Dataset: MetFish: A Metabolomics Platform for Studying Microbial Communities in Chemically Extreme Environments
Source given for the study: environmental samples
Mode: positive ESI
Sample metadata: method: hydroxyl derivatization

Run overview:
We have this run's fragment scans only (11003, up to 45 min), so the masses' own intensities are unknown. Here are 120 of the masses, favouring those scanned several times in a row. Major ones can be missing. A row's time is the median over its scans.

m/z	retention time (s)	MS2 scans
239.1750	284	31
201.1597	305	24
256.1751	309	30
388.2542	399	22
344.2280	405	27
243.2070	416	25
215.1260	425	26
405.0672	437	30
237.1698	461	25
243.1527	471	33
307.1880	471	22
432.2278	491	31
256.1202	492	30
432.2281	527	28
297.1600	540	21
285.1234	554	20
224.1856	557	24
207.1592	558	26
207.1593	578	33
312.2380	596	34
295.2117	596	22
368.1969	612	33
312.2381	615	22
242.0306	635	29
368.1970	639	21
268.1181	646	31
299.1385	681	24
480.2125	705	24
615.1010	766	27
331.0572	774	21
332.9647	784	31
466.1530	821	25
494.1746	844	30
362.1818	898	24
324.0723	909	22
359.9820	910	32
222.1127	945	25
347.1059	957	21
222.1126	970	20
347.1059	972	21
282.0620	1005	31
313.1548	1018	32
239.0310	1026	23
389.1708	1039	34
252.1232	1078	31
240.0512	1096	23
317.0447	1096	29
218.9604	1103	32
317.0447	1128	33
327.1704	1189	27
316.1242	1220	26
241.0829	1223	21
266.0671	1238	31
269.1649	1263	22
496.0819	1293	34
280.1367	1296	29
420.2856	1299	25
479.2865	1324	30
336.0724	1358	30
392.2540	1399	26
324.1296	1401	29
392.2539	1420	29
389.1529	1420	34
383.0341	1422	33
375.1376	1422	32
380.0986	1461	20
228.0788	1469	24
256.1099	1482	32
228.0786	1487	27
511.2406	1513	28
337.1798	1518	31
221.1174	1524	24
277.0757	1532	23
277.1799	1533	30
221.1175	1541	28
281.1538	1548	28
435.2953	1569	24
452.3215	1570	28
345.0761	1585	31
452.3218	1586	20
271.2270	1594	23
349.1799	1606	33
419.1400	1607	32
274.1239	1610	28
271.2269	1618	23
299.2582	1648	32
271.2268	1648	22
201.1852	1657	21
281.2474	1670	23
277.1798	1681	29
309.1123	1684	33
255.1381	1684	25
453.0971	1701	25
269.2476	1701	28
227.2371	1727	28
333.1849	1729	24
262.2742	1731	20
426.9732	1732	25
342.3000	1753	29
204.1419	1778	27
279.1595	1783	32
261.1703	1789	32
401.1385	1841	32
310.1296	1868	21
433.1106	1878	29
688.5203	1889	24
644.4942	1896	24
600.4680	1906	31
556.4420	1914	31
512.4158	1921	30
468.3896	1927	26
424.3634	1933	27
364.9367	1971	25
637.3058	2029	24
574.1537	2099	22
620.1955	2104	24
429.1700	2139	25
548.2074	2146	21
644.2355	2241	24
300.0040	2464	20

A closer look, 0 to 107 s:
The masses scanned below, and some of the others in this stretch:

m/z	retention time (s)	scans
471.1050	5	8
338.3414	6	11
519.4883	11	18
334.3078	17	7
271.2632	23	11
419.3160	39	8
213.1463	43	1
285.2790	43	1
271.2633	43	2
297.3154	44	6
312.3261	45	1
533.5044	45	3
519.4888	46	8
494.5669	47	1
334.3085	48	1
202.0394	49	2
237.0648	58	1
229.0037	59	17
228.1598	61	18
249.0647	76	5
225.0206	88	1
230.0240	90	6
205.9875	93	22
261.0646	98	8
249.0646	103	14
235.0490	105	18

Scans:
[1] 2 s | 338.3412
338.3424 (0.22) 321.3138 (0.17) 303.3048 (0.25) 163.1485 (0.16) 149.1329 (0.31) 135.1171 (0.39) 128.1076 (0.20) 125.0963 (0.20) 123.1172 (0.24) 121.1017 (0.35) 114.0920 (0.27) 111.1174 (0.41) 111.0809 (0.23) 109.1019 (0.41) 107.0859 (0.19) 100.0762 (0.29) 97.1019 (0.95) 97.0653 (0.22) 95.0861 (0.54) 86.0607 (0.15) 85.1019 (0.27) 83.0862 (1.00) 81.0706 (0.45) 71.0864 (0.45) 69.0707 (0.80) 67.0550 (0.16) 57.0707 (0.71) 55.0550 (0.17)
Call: Ion C22H44NO+, likely [M+H]+ of C22H43NO; structure open. Confidence 0.94. Likely class: Fatty Acyls.
Annotated peaks:
338.3424 C22H44NO+ precursor
163.1485 C12H19+
149.1329 C11H17+
135.1171 C10H15+
128.1076 C7H14NO+
125.0963 C8H13O+
123.1172 C9H15+
121.1017 C9H13+
114.0920 C6H12NO+
111.1174 C8H15+
111.0809 C7H11O+
109.1019 C8H13+
107.0859 C8H11+
100.0762 C5H10NO+
97.1019 C7H13+
97.0653 C6H9O+
95.0861 C7H11+
86.0607 C4H8NO+
85.1019 C6H13+
83.0862 C6H11+
81.0706 C6H9+
71.0864 C5H11+
69.0707 C5H9+
67.0550 C5H7+
57.0707 C4H9+
55.0550 C4H7+

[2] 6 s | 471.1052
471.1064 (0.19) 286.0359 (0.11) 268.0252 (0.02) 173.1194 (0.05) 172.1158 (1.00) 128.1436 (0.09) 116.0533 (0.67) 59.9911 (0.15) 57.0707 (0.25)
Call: Reads as aluminium adduct ion (AlC17H25O12Na+). Confidence 0.61.

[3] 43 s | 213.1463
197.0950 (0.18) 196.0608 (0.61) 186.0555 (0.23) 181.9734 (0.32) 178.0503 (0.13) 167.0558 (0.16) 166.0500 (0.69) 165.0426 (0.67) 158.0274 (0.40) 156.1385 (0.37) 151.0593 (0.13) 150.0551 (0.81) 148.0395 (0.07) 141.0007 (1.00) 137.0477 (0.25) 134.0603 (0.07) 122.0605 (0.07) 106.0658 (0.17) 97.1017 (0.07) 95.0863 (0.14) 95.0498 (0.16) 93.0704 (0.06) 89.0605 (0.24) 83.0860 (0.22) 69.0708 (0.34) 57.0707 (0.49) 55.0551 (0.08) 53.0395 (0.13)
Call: Best ion formula, uncertain: C10H22NaO3+. Another ion of the same compound would help confirm this. Much of the strong signal is not assigned to this ion.

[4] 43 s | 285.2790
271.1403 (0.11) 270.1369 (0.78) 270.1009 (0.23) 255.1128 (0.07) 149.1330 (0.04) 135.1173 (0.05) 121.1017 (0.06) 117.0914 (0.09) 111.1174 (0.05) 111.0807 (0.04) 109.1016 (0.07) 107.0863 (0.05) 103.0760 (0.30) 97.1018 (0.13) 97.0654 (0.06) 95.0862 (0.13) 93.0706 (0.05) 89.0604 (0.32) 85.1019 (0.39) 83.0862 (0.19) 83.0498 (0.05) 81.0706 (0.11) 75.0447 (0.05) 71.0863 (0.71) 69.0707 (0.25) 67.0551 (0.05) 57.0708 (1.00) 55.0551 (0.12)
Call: Tentatively stearic acid, CCCCCCCCCCCCCCCCCC(=O)O or a related isomer (C18H36O2, [M+H]+). Confidence 0.50. Likely class: Fatty Acyls.
Annotated peaks:
149.1330 C11H17+
135.1173 C10H15+
121.1017 C9H13+
117.0914 C6H13O2+
111.1174 C8H15+
111.0807 C7H11O+
109.1016 C8H13+
107.0863 C8H11+
103.0760 C5H11O2+
97.1018 C7H13+
97.0654 C6H9O+
95.0862 C7H11+
93.0706 C7H9+
85.1019 C6H13+
83.0862 C6H11+
83.0498 C5H7O+
81.0706 C6H9+
75.0447 C3H7O2+
71.0863 C5H11+
69.0707 C5H9+
67.0551 C5H7+
57.0708 C4H9+
55.0551 C4H7+

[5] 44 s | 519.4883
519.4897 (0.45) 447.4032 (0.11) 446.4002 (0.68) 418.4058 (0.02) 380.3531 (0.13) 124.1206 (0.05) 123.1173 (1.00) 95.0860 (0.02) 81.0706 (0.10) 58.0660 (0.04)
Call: Ion C33H63N2O2+, likely [M+H]+ of C33H62N2O2; structure open. Confidence 0.79.
Annotated peaks:
519.4897 C33H63N2O2+ precursor
446.4002 C29H52NO2+ loss of C4H11N
380.3531 C24H46NO2+
123.1173 C9H15+
81.0706 C6H9+
Candidates for C33H62N2O2 [M+H]+, with the chance of each:
CCCCCCCCCCCCCCCCCCCCC1CC(=O)N(C2CC(C)(C)NC(C)(C)C2)C1=O (in silico): 0.19
not listed: 0.81

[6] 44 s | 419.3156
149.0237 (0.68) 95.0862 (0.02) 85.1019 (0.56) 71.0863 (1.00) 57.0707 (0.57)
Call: Ion C26H43O4+, likely [M+H]+ of C26H42O4; structure open. Confidence 0.98. Likely class: Benzene and substituted derivatives.
Annotated peaks:
149.0237 C8H5O3+
85.1019 C6H13+
71.0863 C5H11+
57.0707 C4H9+

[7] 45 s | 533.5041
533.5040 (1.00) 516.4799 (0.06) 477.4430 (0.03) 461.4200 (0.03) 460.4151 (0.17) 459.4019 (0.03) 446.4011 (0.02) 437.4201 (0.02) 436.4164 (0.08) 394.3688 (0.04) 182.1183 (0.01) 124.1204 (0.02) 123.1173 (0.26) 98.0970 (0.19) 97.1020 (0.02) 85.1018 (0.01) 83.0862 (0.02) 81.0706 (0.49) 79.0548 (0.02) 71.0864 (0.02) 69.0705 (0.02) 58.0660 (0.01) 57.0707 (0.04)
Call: Best ion formula, uncertain: C34H65N2O2+. Confidence 0.78.
Annotated peaks:
533.5040 C34H65N2O2+ precursor
516.4799 C34H62NO2+ loss of NH3
477.4430 C30H57N2O2+ loss of C4H8
436.4164 C28H54NO2+ loss of C6H11N
394.3688 C25H48NO2+
123.1173 C9H15+
98.0970 C6H12N+
97.1020 C7H13+
83.0862 C6H11+
81.0706 C6H9+
79.0548 C6H7+
71.0864 C5H11+
69.0705 C5H9+
57.0707 C4H9+

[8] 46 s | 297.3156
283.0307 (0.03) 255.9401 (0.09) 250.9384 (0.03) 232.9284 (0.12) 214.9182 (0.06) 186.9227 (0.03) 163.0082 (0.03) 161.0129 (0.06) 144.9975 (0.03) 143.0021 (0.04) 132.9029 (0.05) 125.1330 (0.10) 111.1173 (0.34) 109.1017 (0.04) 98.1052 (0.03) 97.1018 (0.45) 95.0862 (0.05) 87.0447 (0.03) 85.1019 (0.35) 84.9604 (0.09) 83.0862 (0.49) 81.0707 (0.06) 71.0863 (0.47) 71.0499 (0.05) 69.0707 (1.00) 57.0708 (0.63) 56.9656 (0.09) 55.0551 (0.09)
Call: The ion is C20H41O+. Confidence 1.00.
Annotated peaks:
125.1330 C9H17+
111.1173 C8H15+
97.1018 C7H13+
95.0862 C7H11+
85.1019 C6H13+
83.0862 C6H11+
81.0707 C6H9+
71.0863 C5H11+
71.0499 C4H7O+
69.0707 C5H9+
57.0708 C4H9+
55.0551 C4H7+

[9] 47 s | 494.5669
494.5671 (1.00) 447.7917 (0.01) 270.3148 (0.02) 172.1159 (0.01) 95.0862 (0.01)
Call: Best ion formula, uncertain: C34H72N+.

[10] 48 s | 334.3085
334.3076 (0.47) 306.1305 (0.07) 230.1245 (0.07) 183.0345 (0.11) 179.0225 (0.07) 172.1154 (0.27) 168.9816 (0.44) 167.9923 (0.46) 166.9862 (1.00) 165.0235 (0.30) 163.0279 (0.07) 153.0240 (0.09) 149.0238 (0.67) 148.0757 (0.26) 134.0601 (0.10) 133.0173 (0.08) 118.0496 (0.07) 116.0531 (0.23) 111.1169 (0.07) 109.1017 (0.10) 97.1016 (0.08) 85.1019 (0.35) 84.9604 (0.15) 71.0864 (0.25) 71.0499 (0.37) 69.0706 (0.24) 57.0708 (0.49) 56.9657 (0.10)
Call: The ion is C20H41NNaO+. Another ion of the same compound would help confirm this.

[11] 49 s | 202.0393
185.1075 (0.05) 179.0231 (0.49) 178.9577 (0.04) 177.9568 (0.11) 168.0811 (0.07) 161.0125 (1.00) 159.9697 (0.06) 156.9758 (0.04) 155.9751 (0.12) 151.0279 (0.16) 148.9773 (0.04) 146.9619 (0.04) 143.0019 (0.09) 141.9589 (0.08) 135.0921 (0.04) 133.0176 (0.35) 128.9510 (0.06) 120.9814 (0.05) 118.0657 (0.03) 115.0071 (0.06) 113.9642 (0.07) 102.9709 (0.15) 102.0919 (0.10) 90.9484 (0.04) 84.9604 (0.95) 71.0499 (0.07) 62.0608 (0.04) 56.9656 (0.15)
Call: Reads as calcium adduct ion (CaC6H12NO4+). Confidence 0.94.

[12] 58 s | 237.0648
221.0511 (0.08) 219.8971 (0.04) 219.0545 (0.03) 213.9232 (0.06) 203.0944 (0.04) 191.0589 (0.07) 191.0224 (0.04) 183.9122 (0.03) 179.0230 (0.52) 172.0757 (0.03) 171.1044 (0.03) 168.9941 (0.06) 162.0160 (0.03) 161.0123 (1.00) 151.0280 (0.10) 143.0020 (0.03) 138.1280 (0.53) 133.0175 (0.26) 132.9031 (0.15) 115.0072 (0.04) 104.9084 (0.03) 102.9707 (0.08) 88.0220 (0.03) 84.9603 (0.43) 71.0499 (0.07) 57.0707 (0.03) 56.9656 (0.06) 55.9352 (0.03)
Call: Reads as calcium adduct ion (CaC7H17O6+). Confidence 0.95.

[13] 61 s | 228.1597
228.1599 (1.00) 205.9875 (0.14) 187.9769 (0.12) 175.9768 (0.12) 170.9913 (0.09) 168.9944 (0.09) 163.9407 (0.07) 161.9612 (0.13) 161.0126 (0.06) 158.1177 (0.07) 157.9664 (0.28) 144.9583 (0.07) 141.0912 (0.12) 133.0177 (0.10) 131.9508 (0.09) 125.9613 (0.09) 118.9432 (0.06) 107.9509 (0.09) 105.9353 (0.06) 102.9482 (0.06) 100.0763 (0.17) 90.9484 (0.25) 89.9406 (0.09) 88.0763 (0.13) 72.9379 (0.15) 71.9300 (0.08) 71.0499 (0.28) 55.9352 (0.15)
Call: The ion is C12H22NO3+.

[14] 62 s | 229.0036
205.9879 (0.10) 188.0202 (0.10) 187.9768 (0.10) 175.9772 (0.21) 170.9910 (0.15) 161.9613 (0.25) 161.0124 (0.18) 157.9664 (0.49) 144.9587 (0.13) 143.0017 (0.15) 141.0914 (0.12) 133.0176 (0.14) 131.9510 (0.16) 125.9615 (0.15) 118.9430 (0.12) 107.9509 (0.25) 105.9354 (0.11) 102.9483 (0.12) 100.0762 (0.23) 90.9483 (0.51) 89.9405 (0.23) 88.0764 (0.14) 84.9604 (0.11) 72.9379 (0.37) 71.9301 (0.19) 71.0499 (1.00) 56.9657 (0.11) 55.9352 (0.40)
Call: Reads as inorganic or metal-containing ion. Confidence 0.80.

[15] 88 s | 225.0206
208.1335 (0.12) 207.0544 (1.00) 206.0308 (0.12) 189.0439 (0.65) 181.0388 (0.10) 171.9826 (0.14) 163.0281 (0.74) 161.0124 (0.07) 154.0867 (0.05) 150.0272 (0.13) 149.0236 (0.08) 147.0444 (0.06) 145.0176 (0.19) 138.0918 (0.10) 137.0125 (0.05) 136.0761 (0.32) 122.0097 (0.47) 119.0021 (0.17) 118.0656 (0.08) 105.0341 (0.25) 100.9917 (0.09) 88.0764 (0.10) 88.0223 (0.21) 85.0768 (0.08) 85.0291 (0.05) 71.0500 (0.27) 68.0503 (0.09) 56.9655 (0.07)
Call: Precursor loses HCl to 189.0439. Small ions: 149.0236 C8H5O3+, 85.0291 C4H5O2+, 71.0500 C4H7O+.

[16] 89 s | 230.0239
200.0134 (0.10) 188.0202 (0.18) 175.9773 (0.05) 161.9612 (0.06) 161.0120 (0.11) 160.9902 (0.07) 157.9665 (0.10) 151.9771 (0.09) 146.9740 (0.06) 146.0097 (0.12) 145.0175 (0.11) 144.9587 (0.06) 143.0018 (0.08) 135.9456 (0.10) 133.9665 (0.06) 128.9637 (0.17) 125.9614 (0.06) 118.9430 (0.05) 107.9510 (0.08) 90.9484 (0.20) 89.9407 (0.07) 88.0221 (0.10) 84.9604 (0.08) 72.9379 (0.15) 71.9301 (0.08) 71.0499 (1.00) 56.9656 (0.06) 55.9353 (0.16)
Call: Reads as inorganic or metal-containing ion. Confidence 0.80.

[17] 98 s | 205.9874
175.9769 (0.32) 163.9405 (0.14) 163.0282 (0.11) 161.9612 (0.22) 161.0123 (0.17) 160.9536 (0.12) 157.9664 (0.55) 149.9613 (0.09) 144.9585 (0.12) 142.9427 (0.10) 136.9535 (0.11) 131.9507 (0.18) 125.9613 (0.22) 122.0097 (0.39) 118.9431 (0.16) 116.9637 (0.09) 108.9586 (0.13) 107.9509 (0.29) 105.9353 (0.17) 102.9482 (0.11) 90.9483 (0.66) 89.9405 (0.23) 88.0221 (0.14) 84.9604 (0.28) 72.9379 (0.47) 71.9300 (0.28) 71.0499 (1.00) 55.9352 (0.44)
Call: Reads as inorganic or metal-containing ion. Confidence 0.80.

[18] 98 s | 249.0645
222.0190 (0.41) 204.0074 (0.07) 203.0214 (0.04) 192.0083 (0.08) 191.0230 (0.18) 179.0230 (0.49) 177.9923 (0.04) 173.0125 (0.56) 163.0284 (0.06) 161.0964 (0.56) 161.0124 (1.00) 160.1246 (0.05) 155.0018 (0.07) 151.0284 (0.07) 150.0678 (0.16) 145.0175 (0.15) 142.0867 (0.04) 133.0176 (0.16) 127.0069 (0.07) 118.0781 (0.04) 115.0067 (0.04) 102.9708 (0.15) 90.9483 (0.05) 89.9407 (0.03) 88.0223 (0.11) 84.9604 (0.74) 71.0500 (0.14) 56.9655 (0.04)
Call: Reads as calcium adduct ion (CaC9H16NO3Na+). Confidence 0.63.

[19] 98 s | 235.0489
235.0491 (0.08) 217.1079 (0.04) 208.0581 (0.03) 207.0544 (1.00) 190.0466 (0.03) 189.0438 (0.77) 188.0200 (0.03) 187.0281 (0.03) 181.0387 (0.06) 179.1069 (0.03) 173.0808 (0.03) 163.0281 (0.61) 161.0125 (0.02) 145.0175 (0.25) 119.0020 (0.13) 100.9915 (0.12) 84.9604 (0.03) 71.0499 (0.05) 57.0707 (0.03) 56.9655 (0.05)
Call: Reads as metal adduct ion. Confidence 0.90.

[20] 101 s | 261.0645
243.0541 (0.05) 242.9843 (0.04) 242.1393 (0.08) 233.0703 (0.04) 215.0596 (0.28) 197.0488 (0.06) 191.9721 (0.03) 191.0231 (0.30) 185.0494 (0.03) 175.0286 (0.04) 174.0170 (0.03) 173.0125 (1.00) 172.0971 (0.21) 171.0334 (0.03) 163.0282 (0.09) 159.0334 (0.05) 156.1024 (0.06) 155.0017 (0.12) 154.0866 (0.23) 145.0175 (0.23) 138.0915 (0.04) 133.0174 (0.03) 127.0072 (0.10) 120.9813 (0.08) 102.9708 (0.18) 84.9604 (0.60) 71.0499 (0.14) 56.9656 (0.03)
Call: Reads as calcium adduct ion (CaC9H17O6+). Confidence 0.60.

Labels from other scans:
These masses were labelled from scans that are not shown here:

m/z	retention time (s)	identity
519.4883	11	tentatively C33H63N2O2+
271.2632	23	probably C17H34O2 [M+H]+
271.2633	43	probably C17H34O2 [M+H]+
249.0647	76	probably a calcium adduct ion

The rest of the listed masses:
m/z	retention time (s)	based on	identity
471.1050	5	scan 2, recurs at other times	probably an aluminium adduct ion (perhaps background, or a peak's tail)
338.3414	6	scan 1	probably C22H43NO [M+H]+
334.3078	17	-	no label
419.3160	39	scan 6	probably C26H42O4 [M+H]+
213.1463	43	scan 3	tentatively C10H22NaO3+ (the spectrum may be mixed)
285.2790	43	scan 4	tentatively stearic acid or an isomer, C18H36O2 [M+H]+
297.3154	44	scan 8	C20H41O+
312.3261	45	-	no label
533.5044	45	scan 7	tentatively C34H65N2O2+
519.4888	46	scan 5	probably C33H62N2O2 [M+H]+
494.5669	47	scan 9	tentatively C34H72N+
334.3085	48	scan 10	probably C20H41NNaO+
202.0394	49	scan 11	probably a calcium adduct ion
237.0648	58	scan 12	probably a calcium adduct ion
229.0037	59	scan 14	probably an inorganic or metal-containing ion
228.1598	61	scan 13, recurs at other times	probably C12H22NO3+ (perhaps background, or a peak's tail)
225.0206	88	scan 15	no label
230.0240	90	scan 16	probably an inorganic or metal-containing ion
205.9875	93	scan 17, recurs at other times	probably an inorganic or metal-containing ion (perhaps background, or a peak's tail)
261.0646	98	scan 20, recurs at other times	probably a calcium adduct ion (perhaps background, or a peak's tail)
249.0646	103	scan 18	probably a calcium adduct ion
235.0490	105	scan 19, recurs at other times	probably a metal adduct ion (perhaps background, or a peak's tail)